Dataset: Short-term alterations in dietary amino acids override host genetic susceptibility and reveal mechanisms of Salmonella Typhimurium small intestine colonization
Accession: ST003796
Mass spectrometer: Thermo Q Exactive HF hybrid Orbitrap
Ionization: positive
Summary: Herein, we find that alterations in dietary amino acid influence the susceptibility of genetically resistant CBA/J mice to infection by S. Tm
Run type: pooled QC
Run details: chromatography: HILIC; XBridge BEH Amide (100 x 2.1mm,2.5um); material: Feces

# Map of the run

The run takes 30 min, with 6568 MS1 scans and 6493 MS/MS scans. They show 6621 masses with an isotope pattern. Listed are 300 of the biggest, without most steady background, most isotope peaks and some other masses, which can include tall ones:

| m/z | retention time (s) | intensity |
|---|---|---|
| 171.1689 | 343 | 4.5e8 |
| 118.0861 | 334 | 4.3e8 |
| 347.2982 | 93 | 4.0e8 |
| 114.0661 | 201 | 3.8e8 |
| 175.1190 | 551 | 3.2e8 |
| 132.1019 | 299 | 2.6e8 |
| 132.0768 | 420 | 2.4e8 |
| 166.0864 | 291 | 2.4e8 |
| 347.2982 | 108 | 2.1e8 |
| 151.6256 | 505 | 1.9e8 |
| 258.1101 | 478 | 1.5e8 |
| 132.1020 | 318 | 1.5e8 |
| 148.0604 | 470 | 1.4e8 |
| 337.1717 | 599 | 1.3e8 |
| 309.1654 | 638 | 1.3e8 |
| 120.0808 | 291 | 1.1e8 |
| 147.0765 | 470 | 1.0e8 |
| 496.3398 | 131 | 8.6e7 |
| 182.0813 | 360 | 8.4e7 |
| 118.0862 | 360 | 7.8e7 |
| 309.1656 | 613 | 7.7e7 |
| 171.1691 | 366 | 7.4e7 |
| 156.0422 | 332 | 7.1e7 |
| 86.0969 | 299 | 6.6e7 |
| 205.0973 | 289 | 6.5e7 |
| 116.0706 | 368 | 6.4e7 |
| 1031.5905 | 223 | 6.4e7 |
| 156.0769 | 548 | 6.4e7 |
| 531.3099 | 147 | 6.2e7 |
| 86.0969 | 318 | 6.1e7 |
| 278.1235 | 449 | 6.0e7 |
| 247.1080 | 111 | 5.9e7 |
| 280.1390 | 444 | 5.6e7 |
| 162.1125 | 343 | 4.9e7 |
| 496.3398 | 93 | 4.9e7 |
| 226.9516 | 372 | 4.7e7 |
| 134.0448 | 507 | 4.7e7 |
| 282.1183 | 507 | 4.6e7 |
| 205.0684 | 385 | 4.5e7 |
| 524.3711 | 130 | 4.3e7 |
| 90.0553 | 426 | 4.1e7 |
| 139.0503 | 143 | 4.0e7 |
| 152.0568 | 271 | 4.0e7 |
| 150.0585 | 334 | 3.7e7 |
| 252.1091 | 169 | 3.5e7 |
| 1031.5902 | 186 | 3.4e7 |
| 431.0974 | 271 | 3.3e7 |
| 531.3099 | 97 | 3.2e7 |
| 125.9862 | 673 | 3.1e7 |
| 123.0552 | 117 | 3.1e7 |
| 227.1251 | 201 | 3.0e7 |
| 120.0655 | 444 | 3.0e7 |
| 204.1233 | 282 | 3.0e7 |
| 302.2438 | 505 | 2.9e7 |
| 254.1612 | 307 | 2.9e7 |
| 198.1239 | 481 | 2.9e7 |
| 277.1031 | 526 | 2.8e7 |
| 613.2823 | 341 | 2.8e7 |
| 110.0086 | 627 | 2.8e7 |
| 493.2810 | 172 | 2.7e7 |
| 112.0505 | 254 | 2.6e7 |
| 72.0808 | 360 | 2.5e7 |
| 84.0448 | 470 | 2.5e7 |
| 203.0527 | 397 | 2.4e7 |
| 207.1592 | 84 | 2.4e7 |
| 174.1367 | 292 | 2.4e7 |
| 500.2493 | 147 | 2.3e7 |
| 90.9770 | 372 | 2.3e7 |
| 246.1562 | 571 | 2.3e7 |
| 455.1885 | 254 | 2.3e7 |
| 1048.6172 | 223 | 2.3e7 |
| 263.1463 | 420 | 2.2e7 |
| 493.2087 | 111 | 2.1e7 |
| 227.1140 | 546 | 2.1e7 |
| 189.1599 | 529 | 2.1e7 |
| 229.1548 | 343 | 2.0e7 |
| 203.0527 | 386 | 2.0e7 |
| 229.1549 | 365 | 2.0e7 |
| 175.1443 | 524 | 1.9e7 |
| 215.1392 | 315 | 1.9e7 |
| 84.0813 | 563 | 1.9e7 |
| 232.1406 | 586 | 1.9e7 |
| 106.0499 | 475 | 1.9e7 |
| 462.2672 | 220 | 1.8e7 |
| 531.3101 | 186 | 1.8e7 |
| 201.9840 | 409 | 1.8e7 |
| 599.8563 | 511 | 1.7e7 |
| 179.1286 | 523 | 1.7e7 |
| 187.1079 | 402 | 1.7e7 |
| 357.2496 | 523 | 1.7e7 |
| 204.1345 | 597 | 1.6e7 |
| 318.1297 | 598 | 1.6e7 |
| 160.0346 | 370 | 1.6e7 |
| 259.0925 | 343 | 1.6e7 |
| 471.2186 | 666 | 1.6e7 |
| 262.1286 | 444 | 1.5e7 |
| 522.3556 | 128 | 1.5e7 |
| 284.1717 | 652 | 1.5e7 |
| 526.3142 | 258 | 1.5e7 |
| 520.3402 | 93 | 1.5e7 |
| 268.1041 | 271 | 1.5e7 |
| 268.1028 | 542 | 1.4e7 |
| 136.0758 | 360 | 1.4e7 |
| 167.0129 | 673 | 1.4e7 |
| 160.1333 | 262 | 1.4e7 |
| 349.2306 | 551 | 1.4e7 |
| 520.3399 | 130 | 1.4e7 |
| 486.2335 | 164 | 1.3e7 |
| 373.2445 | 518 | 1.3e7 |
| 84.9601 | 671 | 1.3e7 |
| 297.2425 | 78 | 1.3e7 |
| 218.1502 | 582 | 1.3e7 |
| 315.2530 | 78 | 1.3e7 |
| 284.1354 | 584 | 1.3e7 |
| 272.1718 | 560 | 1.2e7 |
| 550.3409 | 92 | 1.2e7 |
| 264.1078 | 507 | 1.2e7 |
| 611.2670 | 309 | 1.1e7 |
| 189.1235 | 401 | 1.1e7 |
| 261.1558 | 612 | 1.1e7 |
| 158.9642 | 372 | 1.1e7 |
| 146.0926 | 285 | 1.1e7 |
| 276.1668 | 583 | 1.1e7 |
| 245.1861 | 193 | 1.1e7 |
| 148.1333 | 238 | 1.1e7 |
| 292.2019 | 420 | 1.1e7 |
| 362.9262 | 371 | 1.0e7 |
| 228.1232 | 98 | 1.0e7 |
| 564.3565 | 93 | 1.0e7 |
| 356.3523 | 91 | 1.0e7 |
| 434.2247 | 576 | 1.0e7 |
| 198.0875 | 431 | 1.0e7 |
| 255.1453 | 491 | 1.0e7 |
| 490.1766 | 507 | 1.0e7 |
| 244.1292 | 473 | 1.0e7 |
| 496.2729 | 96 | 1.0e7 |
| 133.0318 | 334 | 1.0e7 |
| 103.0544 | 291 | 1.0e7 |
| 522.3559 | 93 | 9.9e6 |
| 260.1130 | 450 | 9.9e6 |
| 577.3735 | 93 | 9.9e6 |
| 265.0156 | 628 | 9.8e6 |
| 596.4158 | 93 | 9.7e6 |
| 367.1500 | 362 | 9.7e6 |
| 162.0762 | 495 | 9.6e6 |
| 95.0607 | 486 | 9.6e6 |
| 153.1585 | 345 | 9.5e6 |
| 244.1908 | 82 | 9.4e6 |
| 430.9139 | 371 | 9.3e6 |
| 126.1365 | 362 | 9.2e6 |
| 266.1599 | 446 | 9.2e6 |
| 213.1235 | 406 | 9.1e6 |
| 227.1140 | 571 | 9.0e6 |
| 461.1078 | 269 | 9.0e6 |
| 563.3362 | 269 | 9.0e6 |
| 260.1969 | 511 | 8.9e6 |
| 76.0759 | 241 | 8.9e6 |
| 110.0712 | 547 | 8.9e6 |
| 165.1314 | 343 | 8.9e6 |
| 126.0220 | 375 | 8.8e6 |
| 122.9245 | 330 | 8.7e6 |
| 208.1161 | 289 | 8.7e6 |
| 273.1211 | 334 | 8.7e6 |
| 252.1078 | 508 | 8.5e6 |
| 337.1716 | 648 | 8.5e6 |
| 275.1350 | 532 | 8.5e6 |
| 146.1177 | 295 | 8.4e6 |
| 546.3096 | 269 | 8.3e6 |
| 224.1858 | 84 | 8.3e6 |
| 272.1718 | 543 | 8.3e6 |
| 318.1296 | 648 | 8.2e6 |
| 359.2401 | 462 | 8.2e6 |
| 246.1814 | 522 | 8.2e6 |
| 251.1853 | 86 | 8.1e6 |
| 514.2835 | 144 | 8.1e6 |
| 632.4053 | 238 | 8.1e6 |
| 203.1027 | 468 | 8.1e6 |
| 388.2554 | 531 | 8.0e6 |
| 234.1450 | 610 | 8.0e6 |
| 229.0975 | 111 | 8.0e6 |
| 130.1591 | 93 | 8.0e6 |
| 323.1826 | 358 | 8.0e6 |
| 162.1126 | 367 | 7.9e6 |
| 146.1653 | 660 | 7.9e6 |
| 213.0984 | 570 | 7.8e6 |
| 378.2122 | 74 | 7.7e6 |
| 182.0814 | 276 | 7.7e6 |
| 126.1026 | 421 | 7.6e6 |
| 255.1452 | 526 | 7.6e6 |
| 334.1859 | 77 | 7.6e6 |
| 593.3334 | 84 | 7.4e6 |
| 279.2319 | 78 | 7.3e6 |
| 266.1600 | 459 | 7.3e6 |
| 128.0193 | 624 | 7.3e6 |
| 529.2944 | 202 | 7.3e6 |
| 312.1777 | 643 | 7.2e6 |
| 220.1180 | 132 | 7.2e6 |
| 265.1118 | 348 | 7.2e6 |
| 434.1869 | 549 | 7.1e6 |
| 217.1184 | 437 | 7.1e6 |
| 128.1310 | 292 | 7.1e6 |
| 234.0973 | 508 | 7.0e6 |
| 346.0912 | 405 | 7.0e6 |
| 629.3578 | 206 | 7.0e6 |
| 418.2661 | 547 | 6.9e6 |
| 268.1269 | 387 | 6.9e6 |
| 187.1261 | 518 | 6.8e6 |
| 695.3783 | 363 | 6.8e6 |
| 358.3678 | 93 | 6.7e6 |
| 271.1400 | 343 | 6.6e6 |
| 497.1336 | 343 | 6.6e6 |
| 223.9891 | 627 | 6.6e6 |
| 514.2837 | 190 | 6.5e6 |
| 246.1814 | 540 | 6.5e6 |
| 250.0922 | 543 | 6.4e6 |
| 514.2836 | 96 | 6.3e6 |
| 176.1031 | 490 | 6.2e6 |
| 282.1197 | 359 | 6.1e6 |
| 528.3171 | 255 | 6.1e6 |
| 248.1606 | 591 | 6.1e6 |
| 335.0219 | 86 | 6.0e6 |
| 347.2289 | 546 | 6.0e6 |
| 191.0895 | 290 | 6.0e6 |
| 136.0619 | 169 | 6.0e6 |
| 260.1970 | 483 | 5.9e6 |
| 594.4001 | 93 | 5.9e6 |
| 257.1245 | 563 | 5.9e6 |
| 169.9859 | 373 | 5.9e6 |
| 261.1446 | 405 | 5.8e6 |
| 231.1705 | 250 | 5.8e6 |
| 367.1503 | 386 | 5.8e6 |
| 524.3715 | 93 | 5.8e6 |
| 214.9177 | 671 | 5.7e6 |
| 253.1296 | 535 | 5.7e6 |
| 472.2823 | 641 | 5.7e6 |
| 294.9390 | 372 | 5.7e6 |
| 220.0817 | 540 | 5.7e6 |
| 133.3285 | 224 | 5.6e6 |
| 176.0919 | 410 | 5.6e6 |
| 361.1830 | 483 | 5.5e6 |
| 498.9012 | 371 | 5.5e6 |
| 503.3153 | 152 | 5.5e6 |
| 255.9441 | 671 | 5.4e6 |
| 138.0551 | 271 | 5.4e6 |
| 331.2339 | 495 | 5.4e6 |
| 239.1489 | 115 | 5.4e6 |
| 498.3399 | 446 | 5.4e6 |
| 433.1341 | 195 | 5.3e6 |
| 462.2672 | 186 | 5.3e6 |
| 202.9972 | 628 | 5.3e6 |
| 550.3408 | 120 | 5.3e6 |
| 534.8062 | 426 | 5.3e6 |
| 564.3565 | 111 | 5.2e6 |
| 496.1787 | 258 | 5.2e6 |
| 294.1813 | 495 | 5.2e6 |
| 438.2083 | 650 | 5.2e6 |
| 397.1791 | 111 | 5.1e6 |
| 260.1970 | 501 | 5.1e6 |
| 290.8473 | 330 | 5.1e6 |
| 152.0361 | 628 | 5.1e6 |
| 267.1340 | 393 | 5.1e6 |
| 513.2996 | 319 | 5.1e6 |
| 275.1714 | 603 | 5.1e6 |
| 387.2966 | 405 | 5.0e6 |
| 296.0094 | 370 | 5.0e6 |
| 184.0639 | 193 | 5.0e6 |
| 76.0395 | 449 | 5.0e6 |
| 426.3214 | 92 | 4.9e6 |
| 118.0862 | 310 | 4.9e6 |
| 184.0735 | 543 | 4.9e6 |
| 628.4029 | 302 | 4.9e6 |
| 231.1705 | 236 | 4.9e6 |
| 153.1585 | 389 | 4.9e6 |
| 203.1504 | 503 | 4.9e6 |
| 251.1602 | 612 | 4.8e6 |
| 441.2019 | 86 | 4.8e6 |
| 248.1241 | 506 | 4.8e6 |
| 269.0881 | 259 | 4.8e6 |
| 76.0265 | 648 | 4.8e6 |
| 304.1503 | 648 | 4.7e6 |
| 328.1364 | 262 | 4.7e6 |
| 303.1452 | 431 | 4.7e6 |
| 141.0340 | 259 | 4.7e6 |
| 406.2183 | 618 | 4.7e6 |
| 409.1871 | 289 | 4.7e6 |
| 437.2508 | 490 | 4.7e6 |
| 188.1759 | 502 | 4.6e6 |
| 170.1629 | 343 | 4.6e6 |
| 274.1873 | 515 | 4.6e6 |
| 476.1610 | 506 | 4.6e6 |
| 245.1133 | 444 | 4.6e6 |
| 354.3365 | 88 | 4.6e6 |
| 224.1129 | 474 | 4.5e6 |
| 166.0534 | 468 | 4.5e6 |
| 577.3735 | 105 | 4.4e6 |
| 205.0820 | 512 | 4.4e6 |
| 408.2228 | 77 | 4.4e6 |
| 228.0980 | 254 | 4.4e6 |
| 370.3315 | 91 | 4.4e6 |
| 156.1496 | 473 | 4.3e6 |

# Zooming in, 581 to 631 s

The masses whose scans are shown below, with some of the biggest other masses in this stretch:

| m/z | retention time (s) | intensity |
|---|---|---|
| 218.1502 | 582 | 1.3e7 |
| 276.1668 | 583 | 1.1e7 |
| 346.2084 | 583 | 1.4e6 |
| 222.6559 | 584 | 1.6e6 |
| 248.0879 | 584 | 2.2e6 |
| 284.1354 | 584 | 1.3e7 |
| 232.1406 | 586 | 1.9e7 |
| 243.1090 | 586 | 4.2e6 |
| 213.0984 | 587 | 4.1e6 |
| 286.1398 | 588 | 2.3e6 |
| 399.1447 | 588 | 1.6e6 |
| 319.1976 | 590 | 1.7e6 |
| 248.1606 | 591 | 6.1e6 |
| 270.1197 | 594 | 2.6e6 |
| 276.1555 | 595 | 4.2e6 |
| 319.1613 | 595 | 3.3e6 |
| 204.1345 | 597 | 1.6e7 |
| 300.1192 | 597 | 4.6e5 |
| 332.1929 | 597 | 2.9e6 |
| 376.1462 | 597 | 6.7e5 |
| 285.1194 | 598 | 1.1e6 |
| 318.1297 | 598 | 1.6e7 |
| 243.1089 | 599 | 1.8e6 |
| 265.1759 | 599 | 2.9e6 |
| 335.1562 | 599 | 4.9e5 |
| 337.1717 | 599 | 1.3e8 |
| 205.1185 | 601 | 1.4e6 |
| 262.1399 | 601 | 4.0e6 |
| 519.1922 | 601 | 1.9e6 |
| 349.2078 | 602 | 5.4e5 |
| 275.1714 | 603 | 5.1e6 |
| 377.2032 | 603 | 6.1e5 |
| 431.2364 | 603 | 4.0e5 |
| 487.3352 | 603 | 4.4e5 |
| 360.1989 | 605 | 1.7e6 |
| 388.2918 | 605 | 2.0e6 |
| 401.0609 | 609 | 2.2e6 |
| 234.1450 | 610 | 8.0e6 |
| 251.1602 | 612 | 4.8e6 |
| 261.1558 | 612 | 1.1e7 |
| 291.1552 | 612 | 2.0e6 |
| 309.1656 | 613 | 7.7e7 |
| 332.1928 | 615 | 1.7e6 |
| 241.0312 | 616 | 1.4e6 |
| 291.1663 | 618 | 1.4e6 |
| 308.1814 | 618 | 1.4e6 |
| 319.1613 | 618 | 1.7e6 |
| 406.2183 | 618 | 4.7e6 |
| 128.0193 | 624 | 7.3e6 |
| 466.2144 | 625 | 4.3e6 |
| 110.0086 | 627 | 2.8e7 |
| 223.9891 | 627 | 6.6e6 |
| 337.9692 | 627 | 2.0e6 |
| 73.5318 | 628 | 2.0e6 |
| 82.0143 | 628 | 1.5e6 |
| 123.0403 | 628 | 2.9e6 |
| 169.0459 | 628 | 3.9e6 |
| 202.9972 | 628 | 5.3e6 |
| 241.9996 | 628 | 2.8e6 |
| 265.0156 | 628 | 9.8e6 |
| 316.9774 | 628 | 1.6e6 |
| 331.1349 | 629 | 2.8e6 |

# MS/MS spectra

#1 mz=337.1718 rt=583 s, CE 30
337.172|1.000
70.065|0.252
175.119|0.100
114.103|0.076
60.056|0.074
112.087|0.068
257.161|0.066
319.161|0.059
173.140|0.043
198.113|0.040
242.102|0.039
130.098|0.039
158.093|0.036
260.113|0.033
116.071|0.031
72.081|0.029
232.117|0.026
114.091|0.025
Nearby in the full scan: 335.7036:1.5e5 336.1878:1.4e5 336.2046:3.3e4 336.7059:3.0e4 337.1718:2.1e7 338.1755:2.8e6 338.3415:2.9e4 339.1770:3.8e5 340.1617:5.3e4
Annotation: The ion is C12H25N4O7+.
Peaks: 70.065 C4H8N+ | 72.081 C4H10N+ | 112.087 C5H10N3+ | 114.091 C6H12NO+ | 114.103 C5H12N3+ | 116.071 C5H10NO2+ | 130.098 C5H12N3O+ | 158.093 C6H12N3O2+ | 173.140 C7H17N4O+ | 175.119 C6H15N4O2+ | 198.113 C10H16NO3+ | 232.117 C10H18NO5+ | 242.102 C11H16NO5+ | 257.161 C11H21N4O3+ | 260.113 C11H18NO6+ | 319.161 C12H23N4O6+ | 337.172 C12H25N4O7+ precursor

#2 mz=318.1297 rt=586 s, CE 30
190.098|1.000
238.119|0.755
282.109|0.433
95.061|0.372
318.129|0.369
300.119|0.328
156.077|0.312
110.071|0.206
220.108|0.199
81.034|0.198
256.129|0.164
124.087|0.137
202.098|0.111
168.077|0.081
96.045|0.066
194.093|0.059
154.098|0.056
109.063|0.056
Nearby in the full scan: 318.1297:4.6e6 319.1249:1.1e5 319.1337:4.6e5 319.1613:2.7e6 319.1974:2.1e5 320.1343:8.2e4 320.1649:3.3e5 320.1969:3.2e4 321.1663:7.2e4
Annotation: Likely formula C12H19N3O7 ([M+H]+, ion C12H20N3O7+).
Ranked candidates for C12H19N3O7 [M+H]+: <small>D</small>-Fructose-<small>L</small>-histidine, O=C(O)C(Cc1cnc[nH]1)NCC(=O)C(O)C(O)C(O)CO, p=20% | N-(1-Deoxy-1-fructosyl)histidine, O=C(O)C(Cc1c[nH]cn1)NCC1(O)OC(CO)C(O)C1O, p=12% | O=C(O)C(Cc1cnc[nH]1)NCC1(O)OCC(O)C(O)C1O, p=5% | other, p=63%
Peaks: 81.034 C5H5O+ | 95.061 C5H7N2+ | 96.045 C5H6NO+ | 110.071 C5H8N3+ | 124.087 C6H10N3+ | 154.098 C7H12N3O+ | 156.077 C6H10N3O2+ | 168.077 C7H10N3O2+ | 190.098 C10H12N3O+ | 194.093 C9H12N3O2+ | 202.098 C11H12N3O+ | 220.108 C11H14N3O2+ | 238.119 C11H16N3O3+ | 256.129 C11H18N3O4+ | 282.109 C12H16N3O5+ | 300.119 C12H18N3O6+ | 318.129 C12H20N3O7+ precursor

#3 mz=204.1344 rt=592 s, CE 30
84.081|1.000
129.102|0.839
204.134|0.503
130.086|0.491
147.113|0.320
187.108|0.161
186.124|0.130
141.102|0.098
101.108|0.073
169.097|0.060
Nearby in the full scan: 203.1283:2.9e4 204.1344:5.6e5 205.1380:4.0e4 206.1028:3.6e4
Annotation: [M+H]+ of C8H17N3O3; a weak lead is GK dipeptide, NCCCCC(NC(=O)CN)C(=O)O or something close to it.
Peaks: 84.081 C5H10N+ | 101.108 C5H13N2+ | 129.102 C6H13N2O+ | 130.086 C6H12NO2+ | 141.102 C7H13N2O+ | 147.113 C6H15N2O2+ | 169.097 C8H13N2O2+ | 186.124 C8H16N3O2+ | 187.108 C8H15N2O3+ | 204.134 C8H18N3O3+ precursor

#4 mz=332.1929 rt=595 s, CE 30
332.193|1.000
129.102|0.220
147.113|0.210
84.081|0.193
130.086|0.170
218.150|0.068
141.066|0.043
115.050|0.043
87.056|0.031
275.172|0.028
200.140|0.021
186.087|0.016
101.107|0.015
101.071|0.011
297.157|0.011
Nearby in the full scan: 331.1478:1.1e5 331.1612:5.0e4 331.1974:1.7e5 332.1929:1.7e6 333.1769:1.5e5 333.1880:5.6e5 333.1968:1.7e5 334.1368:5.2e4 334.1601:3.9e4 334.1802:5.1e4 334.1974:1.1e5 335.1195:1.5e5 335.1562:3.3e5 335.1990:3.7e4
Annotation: Likely formula C13H25N5O5 ([M+H]+, ion C13H26N5O5+). Likely class: Polypeptides.
Ranked candidates for C13H25N5O5 [M+H]+: asparagylalanyllysine, CC(NC(=O)C(N)CC(N)=O)C(=O)NC(CCCCN)C(=O)O, p=24% | CC(NC(=O)CNC(=O)CN)C(=O)NC(CCCCN)C(=O)O (in silico), p=3% | other, p=73%
Peaks: 84.081 C5H10N+ | 87.056 C3H7N2O+ | 101.071 C4H9N2O+ | 101.107 C5H13N2+ | 115.050 C4H7N2O2+ | 129.102 C6H13N2O+ | 130.086 C6H12NO2+ | 141.066 C6H9N2O2+ | 147.113 C6H15N2O2+ | 186.087 C7H12N3O3+ | 200.140 C9H18N3O2+ | 218.150 C9H20N3O3+ | 275.172 C11H23N4O4+ | 297.157 C13H21N4O4+ | 332.193 C13H26N5O5+ precursor

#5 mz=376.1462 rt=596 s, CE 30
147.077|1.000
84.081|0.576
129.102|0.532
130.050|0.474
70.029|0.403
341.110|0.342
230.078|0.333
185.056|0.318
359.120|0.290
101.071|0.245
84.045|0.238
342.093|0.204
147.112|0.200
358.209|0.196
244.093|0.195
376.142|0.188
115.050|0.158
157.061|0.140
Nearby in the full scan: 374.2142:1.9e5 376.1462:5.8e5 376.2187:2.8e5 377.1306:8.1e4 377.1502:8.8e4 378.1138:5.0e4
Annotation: [M+H]+ of C13H21N5O8; a weak lead is Asp-Asn-Gln, NC(=O)CCC(NC(=O)C(CC(N)=O)NC(=O)C(N)CC(=O)O)C(=O)O or something close to it.
Ranked candidates for C13H21N5O8 [M+H]+: Asp-Asn-Gln, NC(=O)CCC(NC(=O)C(CC(N)=O)NC(=O)C(N)CC(=O)O)C(=O)O, p=32% | other, p=68%
Peaks: 70.029 C3H4NO+ | 84.045 C4H6NO+ | 84.081 C5H10N+ | 101.071 C4H9N2O+ | 115.050 C4H7N2O2+ | 129.102 C6H13N2O+ | 130.050 C5H8NO3+ | 147.077 C5H11N2O3+ | 147.112 C6H15N2O2+ | 157.061 C6H9N2O3+ | 185.056 C7H9N2O4+ | 230.078 C8H12N3O5+ | 244.093 C9H14N3O5+ | 341.110 C13H17N4O7+ | 359.120 C13H19N4O8+ | 376.142 C13H22N5O8+ precursor

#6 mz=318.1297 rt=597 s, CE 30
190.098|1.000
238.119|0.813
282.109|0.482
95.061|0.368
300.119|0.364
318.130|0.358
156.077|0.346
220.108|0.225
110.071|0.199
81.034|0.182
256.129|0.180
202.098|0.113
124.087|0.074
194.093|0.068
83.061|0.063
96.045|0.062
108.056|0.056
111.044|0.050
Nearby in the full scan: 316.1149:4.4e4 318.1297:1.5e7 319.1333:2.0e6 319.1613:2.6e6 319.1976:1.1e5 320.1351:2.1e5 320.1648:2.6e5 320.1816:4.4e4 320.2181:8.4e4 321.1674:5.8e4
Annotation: Likely formula C12H19N3O7 ([M+H]+, ion C12H20N3O7+). Likely class: Carboxylic acids and derivatives.
Ranked candidates for C12H19N3O7 [M+H]+: <small>D</small>-Fructose-<small>L</small>-histidine, O=C(O)C(Cc1cnc[nH]1)NCC(=O)C(O)C(O)C(O)CO, p=20% | N-(1-Deoxy-1-fructosyl)histidine, O=C(O)C(Cc1c[nH]cn1)NCC1(O)OC(CO)C(O)C1O, p=12% | O=C(O)C(Cc1cnc[nH]1)NCC1(O)OCC(O)C(O)C1O, p=5% | other, p=63%
Peaks: 81.034 C5H5O+ | 83.061 C4H7N2+ | 95.061 C5H7N2+ | 96.045 C5H6NO+ | 108.056 C5H6N3+ | 110.071 C5H8N3+ | 111.044 C6H7O2+ | 124.087 C6H10N3+ | 156.077 C6H10N3O2+ | 190.098 C10H12N3O+ | 194.093 C9H12N3O2+ | 202.098 C11H12N3O+ | 220.108 C11H14N3O2+ | 238.119 C11H16N3O3+ | 256.129 C11H18N3O4+ | 282.109 C12H16N3O5+ | 300.119 C12H18N3O6+ | 318.130 C12H20N3O7+ precursor

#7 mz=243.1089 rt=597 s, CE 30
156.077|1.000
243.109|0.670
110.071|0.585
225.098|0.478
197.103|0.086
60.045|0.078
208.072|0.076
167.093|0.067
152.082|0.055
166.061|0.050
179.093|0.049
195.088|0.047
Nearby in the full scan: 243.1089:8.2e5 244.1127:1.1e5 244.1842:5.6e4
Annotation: The ion is C9H15N4O4+. Likely class: Carboxylic acids and derivatives.
Peaks: 60.045 C2H6NO+ | 110.071 C5H8N3+ | 152.082 C7H10N3O+ | 156.077 C6H10N3O2+ | 166.061 C7H8N3O2+ | 167.093 C7H11N4O+ | 179.093 C8H11N4O+ | 195.088 C8H11N4O2+ | 197.103 C8H13N4O2+ | 208.072 C9H10N3O3+ | 225.098 C9H13N4O3+ | 243.109 C9H15N4O4+ precursor

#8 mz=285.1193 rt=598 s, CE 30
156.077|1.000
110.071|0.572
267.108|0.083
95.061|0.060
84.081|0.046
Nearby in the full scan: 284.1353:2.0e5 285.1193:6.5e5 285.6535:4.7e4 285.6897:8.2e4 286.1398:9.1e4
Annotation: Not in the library, but it fragments like Ser-His (NC(CO)C(=O)NC(Cc1cnc[nH]1)C(=O)O) offset by +42.0106 = +C2H2O. Ion C11H17N4O5+, neutral C11H16N4O5. The link is tentative.
Peaks: 95.061 C5H7N2+ | 110.071 C5H8N3+ | 156.077 C6H10N3O2+ | 267.108 C11H15N4O4+

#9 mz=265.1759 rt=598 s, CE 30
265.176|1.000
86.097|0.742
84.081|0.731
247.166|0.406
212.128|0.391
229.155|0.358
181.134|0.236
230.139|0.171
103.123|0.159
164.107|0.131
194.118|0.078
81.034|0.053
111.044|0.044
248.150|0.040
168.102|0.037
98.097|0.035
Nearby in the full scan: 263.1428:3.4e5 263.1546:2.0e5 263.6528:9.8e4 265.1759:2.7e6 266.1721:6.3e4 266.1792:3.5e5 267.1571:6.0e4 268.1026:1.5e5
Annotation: Likely formula C11H24N2O5 ([M+H]+, ion C11H25N2O5+). Likely class: Organooxygen compounds.
Ranked candidates for C11H24N2O5 [M+H]+: NCCCCCNCC(=O)C(O)C(O)C(O)CO (in silico), p=13% | NCCCCCNC(C=O)C(O)C(O)C(O)CO (in silico), p=3% | other, p=84%
Peaks: 81.034 C5H5O+ | 84.081 C5H10N+ | 86.097 C5H12N+ | 98.097 C6H12N+ | 103.123 C5H15N2+ | 111.044 C6H7O2+ | 164.107 C10H14NO+ | 168.102 C9H14NO2+ | 181.134 C10H17N2O+ | 194.118 C11H16NO2+ | 212.128 C11H18NO3+ | 229.155 C11H21N2O3+ | 230.139 C11H20NO4+ | 247.166 C11H23N2O4+ | 248.150 C11H22NO5+ | 265.176 C11H25N2O5+ precursor

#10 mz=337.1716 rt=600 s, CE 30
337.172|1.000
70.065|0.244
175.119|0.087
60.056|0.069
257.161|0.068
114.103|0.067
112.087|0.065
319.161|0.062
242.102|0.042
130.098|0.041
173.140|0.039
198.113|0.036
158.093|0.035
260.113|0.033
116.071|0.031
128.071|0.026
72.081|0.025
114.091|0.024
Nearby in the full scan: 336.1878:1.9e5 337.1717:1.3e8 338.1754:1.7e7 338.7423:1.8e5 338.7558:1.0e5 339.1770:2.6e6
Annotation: The ion is C12H25N4O7+.
Peaks: 70.065 C4H8N+ | 72.081 C4H10N+ | 112.087 C5H10N3+ | 114.091 C6H12NO+ | 114.103 C5H12N3+ | 116.071 C5H10NO2+ | 128.071 C6H10NO2+ | 130.098 C5H12N3O+ | 158.093 C6H12N3O2+ | 173.140 C7H17N4O+ | 175.119 C6H15N4O2+ | 198.113 C10H16NO3+ | 242.102 C11H16NO5+ | 257.161 C11H21N4O3+ | 260.113 C11H18NO6+ | 319.161 C12H23N4O6+ | 337.172 C12H25N4O7+ precursor

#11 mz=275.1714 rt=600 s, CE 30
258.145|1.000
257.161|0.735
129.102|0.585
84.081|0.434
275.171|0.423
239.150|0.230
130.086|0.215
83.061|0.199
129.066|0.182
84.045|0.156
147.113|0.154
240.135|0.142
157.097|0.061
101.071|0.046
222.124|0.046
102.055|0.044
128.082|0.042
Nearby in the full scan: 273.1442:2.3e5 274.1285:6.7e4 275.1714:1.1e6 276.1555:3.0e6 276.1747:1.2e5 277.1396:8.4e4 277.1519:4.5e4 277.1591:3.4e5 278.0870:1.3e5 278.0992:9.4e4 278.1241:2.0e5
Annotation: [M+H]+ of C11H22N4O4; a weak lead is Gln-Lys, NCCCCC(NC(=O)C(N)CCC(N)=O)C(=O)O or something close to it.
Peaks: 83.061 C4H7N2+ | 84.045 C4H6NO+ | 84.081 C5H10N+ | 101.071 C4H9N2O+ | 102.055 C4H8NO2+ | 128.082 C5H10N3O+ | 129.066 C5H9N2O2+ | 129.102 C6H13N2O+ | 130.086 C6H12NO2+ | 147.113 C6H15N2O2+ | 157.097 C7H13N2O2+ | 222.124 C11H16N3O2+ | 239.150 C11H19N4O2+ | 240.135 C11H18N3O3+ | 257.161 C11H21N4O3+ | 258.145 C11H20N3O4+ | 275.171 C11H23N4O4+ precursor

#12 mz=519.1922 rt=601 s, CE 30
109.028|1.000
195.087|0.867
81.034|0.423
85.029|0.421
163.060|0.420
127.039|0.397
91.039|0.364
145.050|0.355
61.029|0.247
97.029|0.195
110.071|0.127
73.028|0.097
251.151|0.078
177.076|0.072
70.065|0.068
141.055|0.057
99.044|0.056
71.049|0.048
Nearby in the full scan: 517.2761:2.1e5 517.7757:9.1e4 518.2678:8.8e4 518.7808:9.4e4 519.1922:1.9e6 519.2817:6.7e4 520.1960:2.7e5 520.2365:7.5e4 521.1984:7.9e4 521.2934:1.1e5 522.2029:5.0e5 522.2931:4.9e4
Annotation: Likely formula C19H34O16 ([M+H]+, ion C19H35O16+).
Peaks: 61.029 C2H5O2+ | 71.049 C4H7O+ | 73.028 C3H5O2+ | 81.034 C5H5O+ | 85.029 C4H5O2+ | 91.039 C3H7O3+ | 97.029 C5H5O2+ | 99.044 C5H7O2+ | 109.028 C6H5O2+ | 127.039 C6H7O3+ | 141.055 C7H9O3+ | 145.050 C6H9O4+ | 163.060 C6H11O5+ | 177.076 C7H13O5+ | 195.087 C7H15O6+

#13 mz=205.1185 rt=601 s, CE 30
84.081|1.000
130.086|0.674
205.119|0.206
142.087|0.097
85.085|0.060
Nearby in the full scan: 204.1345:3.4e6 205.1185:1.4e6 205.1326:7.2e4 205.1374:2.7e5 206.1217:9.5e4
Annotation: Likely formula C8H16N2O4 ([M+H]+, ion C8H17N2O4+).
Ranked candidates for C8H16N2O4 [M+H]+: CML - carboxymethyl lysine, NC(CCCCNCC(=O)O)C(=O)O, p=28% | other, p=72%
Peaks: 84.081 C5H10N+ | 130.086 C6H12NO2+ | 142.087 C7H12NO2+ | 205.119 C8H17N2O4+ precursor

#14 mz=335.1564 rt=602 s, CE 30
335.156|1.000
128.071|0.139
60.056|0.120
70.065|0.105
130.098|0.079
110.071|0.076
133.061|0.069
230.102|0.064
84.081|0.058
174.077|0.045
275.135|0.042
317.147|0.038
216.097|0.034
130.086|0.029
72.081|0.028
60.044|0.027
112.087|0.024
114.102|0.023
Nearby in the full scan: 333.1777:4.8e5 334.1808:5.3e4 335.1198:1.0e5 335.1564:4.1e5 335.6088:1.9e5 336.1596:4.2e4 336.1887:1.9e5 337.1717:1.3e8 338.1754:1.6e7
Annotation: This mass peaks at the same time as that of scan 2, and together they fit one molecule, C12H19N3O7, as [M+H]+ there and [M+NH4]+ here. So this ion is probably C12H23N4O7+.
Peaks: 60.044 C2H6NO+ | 70.065 C4H8N+ | 72.081 C4H10N+ | 84.081 C5H10N+ | 110.071 C5H8N3+ | 112.087 C5H10N3+ | 114.102 C5H12N3+ | 128.071 C6H10NO2+ | 130.086 C6H12NO2+ | 130.098 C5H12N3O+ | 133.061 C4H9N2O3+ | 174.077 C7H12NO4+ | 216.097 C8H14N3O4+ | 230.102 C10H16NO5+ | 275.135 C10H19N4O5+ | 335.156 C12H23N4O7+ precursor

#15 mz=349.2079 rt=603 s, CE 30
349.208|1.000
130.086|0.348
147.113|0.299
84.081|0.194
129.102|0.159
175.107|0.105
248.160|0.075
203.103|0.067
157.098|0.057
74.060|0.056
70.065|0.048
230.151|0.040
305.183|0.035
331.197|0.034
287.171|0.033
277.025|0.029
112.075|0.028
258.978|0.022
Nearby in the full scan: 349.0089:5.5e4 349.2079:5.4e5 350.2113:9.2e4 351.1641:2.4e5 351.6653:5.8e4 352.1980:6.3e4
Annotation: Likely formula C14H28N4O6 ([M+H]+, ion C14H29N4O6+).
Ranked candidates for C14H28N4O6 [M+H]+: Thr-Thr-Lys, CC(O)C(N)C(=O)NC(C(=O)NC(CCCCN)C(=O)O)C(C)O, p=43% | other, p=57%
Peaks: 70.065 C4H8N+ | 74.060 C3H8NO+ | 84.081 C5H10N+ | 112.075 C6H10NO+ | 129.102 C6H13N2O+ | 130.086 C6H12NO2+ | 147.113 C6H15N2O2+ | 157.098 C7H13N2O2+ | 175.107 C7H15N2O3+ | 203.103 C8H15N2O4+ | 230.151 C10H20N3O3+ | 248.160 C10H22N3O4+ | 287.171 C12H23N4O4+ | 305.183 C12H25N4O5+ | 331.197 C14H27N4O5+ | 349.208 C14H29N4O6+ precursor

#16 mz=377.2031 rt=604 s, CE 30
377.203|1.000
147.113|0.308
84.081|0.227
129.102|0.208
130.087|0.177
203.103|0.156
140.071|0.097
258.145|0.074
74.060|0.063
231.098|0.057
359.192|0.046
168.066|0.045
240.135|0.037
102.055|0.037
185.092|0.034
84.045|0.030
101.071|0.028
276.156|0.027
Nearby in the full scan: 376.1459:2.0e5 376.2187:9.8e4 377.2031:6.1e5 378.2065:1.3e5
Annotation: Likely formula C15H28N4O7 ([M+H]+, ion C15H29N4O7+). Likely class: Polypeptides.
Ranked candidates for C15H28N4O7 [M+H]+: TEK, CC(O)C(N)C(=O)NC(CCC(=O)O)C(=O)NC(CCCCN)C(=O)O, p=47% | other, p=53%
Peaks: 74.060 C3H8NO+ | 84.045 C4H6NO+ | 84.081 C5H10N+ | 101.071 C4H9N2O+ | 102.055 C4H8NO2+ | 129.102 C6H13N2O+ | 130.087 C6H12NO2+ | 140.071 C7H10NO2+ | 147.113 C6H15N2O2+ | 168.066 C8H10NO3+ | 185.092 C8H13N2O3+ | 203.103 C8H15N2O4+ | 231.098 C9H15N2O5+ | 240.135 C11H18N3O3+ | 258.145 C11H20N3O4+ | 276.156 C11H22N3O5+ | 359.192 C15H27N4O6+ | 377.203 C15H29N4O7+ precursor

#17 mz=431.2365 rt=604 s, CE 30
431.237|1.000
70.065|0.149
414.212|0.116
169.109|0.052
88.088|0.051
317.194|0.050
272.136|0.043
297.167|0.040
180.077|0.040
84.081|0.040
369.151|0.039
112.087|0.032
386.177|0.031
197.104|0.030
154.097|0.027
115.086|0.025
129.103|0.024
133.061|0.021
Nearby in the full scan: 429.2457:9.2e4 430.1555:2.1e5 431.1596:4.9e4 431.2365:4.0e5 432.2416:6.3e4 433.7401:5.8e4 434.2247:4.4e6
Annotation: Best ion formula, uncertain: C16H31N8O6+. The call may need more than this one scan.
Peaks: 70.065 C4H8N+ | 84.081 C5H10N+ | 88.088 C3H10N3+ | 112.087 C5H10N3+ | 129.103 C6H13N2O+ | 133.061 C4H9N2O3+ | 154.097 C7H12N3O+ | 169.109 C7H13N4O+ | 180.077 C8H10N3O2+ | 197.104 C8H13N4O2+ | 272.136 C10H18N5O4+ | 297.167 C12H21N6O3+ | 317.194 C12H25N6O4+ | 431.237 C16H31N8O6+ precursor

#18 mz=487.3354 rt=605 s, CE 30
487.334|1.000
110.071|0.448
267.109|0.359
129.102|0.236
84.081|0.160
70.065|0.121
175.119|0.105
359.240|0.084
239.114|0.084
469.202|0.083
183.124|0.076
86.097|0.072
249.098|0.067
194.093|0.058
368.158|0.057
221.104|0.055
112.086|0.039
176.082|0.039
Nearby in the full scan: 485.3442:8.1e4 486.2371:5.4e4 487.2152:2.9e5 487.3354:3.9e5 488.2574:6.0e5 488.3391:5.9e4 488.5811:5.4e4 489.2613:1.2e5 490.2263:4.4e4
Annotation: Low-mass fragments fit 129.102 C6H13N2O+, 110.071 C5H8N3+, 86.097 C5H12N+, 70.065 C4H8N+. Commonly read as 110.071 (histidine immonium), 86.097 (leucine or isoleucine immonium), 70.065 (proline immonium), though other structures fit. No confident formula. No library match.

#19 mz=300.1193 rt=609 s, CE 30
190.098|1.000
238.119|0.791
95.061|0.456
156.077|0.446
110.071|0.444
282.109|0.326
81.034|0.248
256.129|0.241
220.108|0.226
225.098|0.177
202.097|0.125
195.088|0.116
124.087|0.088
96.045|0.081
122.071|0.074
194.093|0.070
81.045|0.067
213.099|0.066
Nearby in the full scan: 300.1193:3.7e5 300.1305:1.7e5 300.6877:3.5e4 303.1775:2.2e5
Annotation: This mass peaks at the same time as that of scan 2, and the two masses fit one molecule, C12H19N3O7, as [M+H]+ there and [M+H-H2O]+ here. The ion is then C12H18N3O6+.
Peaks: 81.034 C5H5O+ | 81.045 C4H5N2+ | 95.061 C5H7N2+ | 96.045 C5H6NO+ | 110.071 C5H8N3+ | 122.071 C6H8N3+ | 124.087 C6H10N3+ | 156.077 C6H10N3O2+ | 190.098 C10H12N3O+ | 194.093 C9H12N3O2+ | 202.097 C11H12N3O+ | 220.108 C11H14N3O2+ | 238.119 C11H16N3O3+ | 256.129 C11H18N3O4+ | 282.109 C12H16N3O5+

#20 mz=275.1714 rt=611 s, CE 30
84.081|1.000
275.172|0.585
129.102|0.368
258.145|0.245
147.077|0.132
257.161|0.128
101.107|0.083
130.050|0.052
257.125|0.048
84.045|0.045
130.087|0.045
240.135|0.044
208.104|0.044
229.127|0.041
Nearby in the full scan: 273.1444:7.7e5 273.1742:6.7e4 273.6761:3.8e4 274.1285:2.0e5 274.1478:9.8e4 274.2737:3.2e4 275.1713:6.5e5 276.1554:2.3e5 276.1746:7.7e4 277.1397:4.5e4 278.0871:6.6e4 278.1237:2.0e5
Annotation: [M+H]+ of C11H22N4O4; a weak lead is Lys-Gln, NCCCCC(N)C(=O)NC(CCC(N)=O)C(=O)O or something close to it.
Peaks: 84.045 C4H6NO+ | 84.081 C5H10N+ | 101.107 C5H13N2+ | 129.102 C6H13N2O+ | 130.050 C5H8NO3+ | 130.087 C6H12NO2+ | 147.077 C5H11N2O3+ | 240.135 C11H18N3O3+ | 257.161 C11H21N4O3+ | 258.145 C11H20N3O4+ | 275.172 C11H23N4O4+ precursor

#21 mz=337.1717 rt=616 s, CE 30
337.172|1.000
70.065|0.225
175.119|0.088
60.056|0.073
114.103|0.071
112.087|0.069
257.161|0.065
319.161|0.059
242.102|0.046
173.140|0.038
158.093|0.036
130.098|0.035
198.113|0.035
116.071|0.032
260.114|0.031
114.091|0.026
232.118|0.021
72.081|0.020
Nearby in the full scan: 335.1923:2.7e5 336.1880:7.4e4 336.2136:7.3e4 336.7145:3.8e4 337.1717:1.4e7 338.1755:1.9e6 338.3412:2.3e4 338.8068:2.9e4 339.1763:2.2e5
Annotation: The ion is C12H25N4O7+.
Peaks: 70.065 C4H8N+ | 72.081 C4H10N+ | 112.087 C5H10N3+ | 114.091 C6H12NO+ | 114.103 C5H12N3+ | 116.071 C5H10NO2+ | 130.098 C5H12N3O+ | 158.093 C6H12N3O2+ | 173.140 C7H17N4O+ | 175.119 C6H15N4O2+ | 198.113 C10H16NO3+ | 232.118 C10H18NO5+ | 242.102 C11H16NO5+ | 257.161 C11H21N4O3+ | 260.114 C11H18NO6+ | 319.161 C12H23N4O6+ | 337.172 C12H25N4O7+ precursor

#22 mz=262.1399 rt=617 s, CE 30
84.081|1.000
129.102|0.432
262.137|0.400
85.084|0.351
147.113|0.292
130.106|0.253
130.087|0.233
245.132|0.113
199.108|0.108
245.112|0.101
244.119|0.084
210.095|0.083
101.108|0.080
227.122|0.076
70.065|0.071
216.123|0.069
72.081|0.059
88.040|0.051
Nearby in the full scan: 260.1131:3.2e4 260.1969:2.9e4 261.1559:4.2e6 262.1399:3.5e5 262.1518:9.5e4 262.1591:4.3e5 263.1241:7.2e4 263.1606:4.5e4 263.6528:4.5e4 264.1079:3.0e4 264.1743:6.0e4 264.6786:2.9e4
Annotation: [M+H]+ of C10H19N3O5; probably Alpha-Aspartyl-lysine, NCCCCC(NC(=O)C(N)CC(=O)O)C(=O)O or a near isomer. The spectrum may be mixed.
Peaks: 70.065 C4H8N+ | 72.081 C4H10N+ | 84.081 C5H10N+ | 88.040 C3H6NO2+ | 101.108 C5H13N2+ | 129.102 C6H13N2O+ | 130.087 C6H12NO2+ | 147.113 C6H15N2O2+ | 199.108 C9H15N2O3+ | 262.137 C10H20N3O5+ precursor

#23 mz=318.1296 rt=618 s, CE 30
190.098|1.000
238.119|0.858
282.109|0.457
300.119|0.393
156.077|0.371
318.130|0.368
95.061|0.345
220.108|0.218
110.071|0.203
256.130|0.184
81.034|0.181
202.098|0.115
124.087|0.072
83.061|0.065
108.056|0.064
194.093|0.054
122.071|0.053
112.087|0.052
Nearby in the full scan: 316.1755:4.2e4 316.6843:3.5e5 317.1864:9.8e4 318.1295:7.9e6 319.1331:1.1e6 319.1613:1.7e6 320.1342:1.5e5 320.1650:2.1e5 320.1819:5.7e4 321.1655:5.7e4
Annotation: Likely formula C12H19N3O7 ([M+H]+, ion C12H20N3O7+).
Ranked candidates for C12H19N3O7 [M+H]+: <small>D</small>-Fructose-<small>L</small>-histidine, O=C(O)C(Cc1cnc[nH]1)NCC(=O)C(O)C(O)C(O)CO, p=20% | N-(1-Deoxy-1-fructosyl)histidine, O=C(O)C(Cc1c[nH]cn1)NCC1(O)OC(CO)C(O)C1O, p=12% | O=C(O)C(Cc1cnc[nH]1)NCC1(O)OCC(O)C(O)C1O, p=5% | other, p=63%
Peaks: 81.034 C5H5O+ | 83.061 C4H7N2+ | 95.061 C5H7N2+ | 108.056 C5H6N3+ | 110.071 C5H8N3+ | 112.087 C5H10N3+ | 122.071 C6H8N3+ | 124.087 C6H10N3+ | 156.077 C6H10N3O2+ | 190.098 C10H12N3O+ | 194.093 C9H12N3O2+ | 202.098 C11H12N3O+ | 220.108 C11H14N3O2+ | 238.119 C11H16N3O3+ | 256.130 C11H18N3O4+ | 282.109 C12H16N3O5+ | 300.119 C12H18N3O6+ | 318.130 C12H20N3O7+ precursor

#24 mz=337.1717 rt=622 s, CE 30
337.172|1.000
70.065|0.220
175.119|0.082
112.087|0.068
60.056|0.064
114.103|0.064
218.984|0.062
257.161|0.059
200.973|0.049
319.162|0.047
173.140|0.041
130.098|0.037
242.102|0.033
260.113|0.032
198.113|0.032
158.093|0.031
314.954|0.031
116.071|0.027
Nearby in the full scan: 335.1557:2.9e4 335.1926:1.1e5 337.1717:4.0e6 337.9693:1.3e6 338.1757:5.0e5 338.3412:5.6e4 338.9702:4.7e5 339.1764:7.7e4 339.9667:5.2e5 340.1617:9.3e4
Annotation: The ion is C12H25N4O7+.
Peaks: 70.065 C4H8N+ | 112.087 C5H10N3+ | 114.103 C5H12N3+ | 116.071 C5H10NO2+ | 130.098 C5H12N3O+ | 158.093 C6H12N3O2+ | 173.140 C7H17N4O+ | 175.119 C6H15N4O2+ | 198.113 C10H16NO3+ | 242.102 C11H16NO5+ | 257.161 C11H21N4O3+ | 260.113 C11H18NO6+ | 319.162 C12H23N4O6+ | 337.172 C12H25N4O7+ precursor

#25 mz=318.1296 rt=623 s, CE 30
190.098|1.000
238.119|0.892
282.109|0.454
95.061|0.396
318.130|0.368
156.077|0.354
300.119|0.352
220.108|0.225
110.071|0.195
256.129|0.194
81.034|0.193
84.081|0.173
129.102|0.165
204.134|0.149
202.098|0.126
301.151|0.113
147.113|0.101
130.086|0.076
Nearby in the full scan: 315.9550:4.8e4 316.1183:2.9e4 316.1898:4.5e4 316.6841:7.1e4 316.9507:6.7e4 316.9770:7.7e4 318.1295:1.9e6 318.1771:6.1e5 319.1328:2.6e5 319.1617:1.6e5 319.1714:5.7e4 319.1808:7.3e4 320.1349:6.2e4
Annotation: Likely formula C12H19N3O7 ([M+H]+, ion C12H20N3O7+).
Ranked candidates for C12H19N3O7 [M+H]+: <small>D</small>-Fructose-<small>L</small>-histidine, O=C(O)C(Cc1cnc[nH]1)NCC(=O)C(O)C(O)C(O)CO, p=20% | N-(1-Deoxy-1-fructosyl)histidine, O=C(O)C(Cc1c[nH]cn1)NCC1(O)OC(CO)C(O)C1O, p=12% | O=C(O)C(Cc1cnc[nH]1)NCC1(O)OCC(O)C(O)C1O, p=5% | other, p=63%
Peaks: 81.034 C5H5O+ | 84.081 C5H10N+ | 95.061 C5H7N2+ | 110.071 C5H8N3+ | 129.102 C6H13N2O+ | 130.086 C6H12NO2+ | 147.113 C6H15N2O2+ | 156.077 C6H10N3O2+ | 190.098 C10H12N3O+ | 202.098 C11H12N3O+ | 204.134 C8H18N3O3+ | 220.108 C11H14N3O2+ | 238.119 C11H16N3O3+ | 256.129 C11H18N3O4+ | 282.109 C12H16N3O5+ | 300.119 C12H18N3O6+ | 318.130 C12H20N3O7+ precursor

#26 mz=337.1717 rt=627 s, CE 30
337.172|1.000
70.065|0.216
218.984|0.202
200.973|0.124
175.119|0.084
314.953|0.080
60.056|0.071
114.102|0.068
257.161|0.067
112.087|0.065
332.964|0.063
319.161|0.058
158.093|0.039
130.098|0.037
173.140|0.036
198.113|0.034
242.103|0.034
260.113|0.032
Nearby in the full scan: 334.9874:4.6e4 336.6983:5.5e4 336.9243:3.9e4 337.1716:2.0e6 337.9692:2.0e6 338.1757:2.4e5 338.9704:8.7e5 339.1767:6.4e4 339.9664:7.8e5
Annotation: Likely formula C12H24N4O7 ([M+H]+, ion C12H25N4O7+).
Ranked candidates for C12H24N4O7 [M+H]+: N2-Fructopyranosylarginine, N=C(N)NCCCC(NCC1(O)OCC(O)C(O)C1O)C(=O)O, p=8% | NC(N)=NCCCC(NCC(=O)C(O)C(O)C(O)CO)C(=O)O, p=5% | other, p=87%
Peaks: 70.065 C4H8N+ | 112.087 C5H10N3+ | 114.102 C5H12N3+ | 130.098 C5H12N3O+ | 158.093 C6H12N3O2+ | 173.140 C7H17N4O+ | 175.119 C6H15N4O2+ | 198.113 C10H16NO3+ | 242.103 C11H16NO5+ | 257.161 C11H21N4O3+ | 260.113 C11H18NO6+ | 319.161 C12H23N4O6+ | 337.172 C12H25N4O7+ precursor

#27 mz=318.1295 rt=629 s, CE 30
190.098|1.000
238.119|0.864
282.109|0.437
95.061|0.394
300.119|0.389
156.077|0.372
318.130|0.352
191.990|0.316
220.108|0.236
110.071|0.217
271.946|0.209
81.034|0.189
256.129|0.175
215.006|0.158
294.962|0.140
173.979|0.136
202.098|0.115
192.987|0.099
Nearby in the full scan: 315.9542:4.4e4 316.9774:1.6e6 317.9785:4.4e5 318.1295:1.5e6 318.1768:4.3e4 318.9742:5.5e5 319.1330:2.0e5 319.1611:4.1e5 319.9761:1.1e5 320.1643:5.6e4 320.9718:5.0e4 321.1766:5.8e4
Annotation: Likely formula C12H19N3O7 ([M+H]+, ion C12H20N3O7+). Likely class: Carboxylic acids and derivatives.
Ranked candidates for C12H19N3O7 [M+H]+: <small>D</small>-Fructose-<small>L</small>-histidine, O=C(O)C(Cc1cnc[nH]1)NCC(=O)C(O)C(O)C(O)CO, p=20% | N-(1-Deoxy-1-fructosyl)histidine, O=C(O)C(Cc1c[nH]cn1)NCC1(O)OC(CO)C(O)C1O, p=12% | O=C(O)C(Cc1cnc[nH]1)NCC1(O)OCC(O)C(O)C1O, p=5% | other, p=63%
Peaks: 81.034 C5H5O+ | 95.061 C5H7N2+ | 110.071 C5H8N3+ | 156.077 C6H10N3O2+ | 190.098 C10H12N3O+ | 191.990 C3H2N3O7+ | 202.098 C11H12N3O+ | 215.006 C7H5NO7+• | 220.108 C11H14N3O2+ | 238.119 C11H16N3O3+ | 256.129 C11H18N3O4+ | 282.109 C12H16N3O5+ | 300.119 C12H18N3O6+ | 318.130 C12H20N3O7+ precursor

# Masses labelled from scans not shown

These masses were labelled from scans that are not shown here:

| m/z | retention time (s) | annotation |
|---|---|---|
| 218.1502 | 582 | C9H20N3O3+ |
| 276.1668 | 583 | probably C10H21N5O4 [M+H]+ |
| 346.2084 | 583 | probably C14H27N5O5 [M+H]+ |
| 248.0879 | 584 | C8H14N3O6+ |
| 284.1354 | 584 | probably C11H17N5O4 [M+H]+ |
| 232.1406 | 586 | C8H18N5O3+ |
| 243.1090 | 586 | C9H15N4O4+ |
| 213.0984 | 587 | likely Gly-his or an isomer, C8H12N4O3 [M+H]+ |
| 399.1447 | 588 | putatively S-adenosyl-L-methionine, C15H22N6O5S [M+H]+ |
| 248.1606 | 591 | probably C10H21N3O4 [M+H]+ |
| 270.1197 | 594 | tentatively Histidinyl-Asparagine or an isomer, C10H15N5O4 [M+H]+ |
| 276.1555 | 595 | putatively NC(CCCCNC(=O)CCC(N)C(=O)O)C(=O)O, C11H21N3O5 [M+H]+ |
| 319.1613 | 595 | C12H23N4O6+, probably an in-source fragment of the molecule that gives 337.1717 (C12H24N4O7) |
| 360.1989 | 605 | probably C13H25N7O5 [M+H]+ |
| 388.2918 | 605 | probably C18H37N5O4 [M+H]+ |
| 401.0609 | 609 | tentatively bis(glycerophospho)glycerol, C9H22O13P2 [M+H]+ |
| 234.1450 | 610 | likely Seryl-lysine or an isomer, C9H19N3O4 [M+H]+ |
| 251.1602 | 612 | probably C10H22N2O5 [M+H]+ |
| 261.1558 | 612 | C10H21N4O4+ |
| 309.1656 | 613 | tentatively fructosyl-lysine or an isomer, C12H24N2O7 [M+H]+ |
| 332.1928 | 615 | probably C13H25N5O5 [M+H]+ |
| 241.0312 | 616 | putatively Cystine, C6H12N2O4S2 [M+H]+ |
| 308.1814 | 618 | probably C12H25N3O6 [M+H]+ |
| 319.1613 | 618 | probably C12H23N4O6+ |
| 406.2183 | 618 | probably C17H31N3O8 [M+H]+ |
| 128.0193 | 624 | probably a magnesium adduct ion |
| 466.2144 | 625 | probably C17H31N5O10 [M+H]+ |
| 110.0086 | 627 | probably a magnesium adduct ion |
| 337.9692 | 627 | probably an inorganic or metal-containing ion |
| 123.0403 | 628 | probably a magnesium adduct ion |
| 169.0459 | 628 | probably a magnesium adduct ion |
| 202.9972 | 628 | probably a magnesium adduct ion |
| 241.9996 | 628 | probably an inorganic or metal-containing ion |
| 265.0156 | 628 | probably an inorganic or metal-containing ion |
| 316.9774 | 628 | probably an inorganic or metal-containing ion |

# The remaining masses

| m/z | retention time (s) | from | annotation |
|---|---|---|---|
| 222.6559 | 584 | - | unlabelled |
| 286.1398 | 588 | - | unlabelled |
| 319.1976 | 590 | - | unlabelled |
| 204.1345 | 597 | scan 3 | tentatively GK dipeptide or an isomer, C8H17N3O3 [M+H]+ |
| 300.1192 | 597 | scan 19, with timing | probably [M+H-H2O]+ of the molecule that gives 318.1297 (C12H19N3O7) |
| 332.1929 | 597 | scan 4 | probably C13H25N5O5 [M+H]+ |
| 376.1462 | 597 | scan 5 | tentatively Asp-Asn-Gln or an isomer, C13H21N5O8 [M+H]+ |
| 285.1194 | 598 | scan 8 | C11H17N4O5+ |
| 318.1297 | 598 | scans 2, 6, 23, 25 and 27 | probably C12H19N3O7 [M+H]+ |
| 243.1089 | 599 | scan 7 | C9H15N4O4+ |
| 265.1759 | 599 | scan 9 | probably C11H24N2O5 [M+H]+ |
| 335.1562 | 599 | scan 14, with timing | probably [M+NH4]+ of the molecule that gives 318.1297 (C12H19N3O7) |
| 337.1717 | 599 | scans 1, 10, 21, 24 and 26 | probably C12H24N4O7 [M+H]+ |
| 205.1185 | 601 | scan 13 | probably C8H16N2O4 [M+H]+ |
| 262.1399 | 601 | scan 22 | likely Alpha-Aspartyl-lysine or an isomer, C10H19N3O5 [M+H]+ (the spectrum may be mixed) |
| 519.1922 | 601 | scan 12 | probably C19H34O16 [M+H]+ |
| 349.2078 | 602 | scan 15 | probably C14H28N4O6 [M+H]+ |
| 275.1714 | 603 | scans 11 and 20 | tentatively Gln-Lys or an isomer, C11H22N4O4 [M+H]+ |
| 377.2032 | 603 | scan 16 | probably C15H28N4O7 [M+H]+ |
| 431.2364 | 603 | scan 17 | tentatively C16H31N8O6+ |
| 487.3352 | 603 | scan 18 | unlabelled |
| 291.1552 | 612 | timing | probably [M+H-H2O]+ of the molecule that gives 309.1656 (tentatively fructosyl-lysine or an isomer) |
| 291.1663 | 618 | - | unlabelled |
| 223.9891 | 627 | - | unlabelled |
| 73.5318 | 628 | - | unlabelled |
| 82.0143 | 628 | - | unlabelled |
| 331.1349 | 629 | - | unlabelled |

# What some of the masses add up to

- At 598 s, 3 masses probably come from one molecule, C12H19N3O7: 318.1297 [M+H]+, 335.1562 [M+NH4]+ and 300.1192 [M+H-H2O]+.
- At 599 s, 2 masses probably come from one molecule, C12H24N4O7: 337.1717 [M+H]+ and 319.1613 fragment.
- At 613 s, 2 masses probably come from one molecule, tentatively fructosyl-lysine or an isomer (C12H24N2O7): 309.1656 [M+H]+ and 291.1552 [M+H-H2O]+.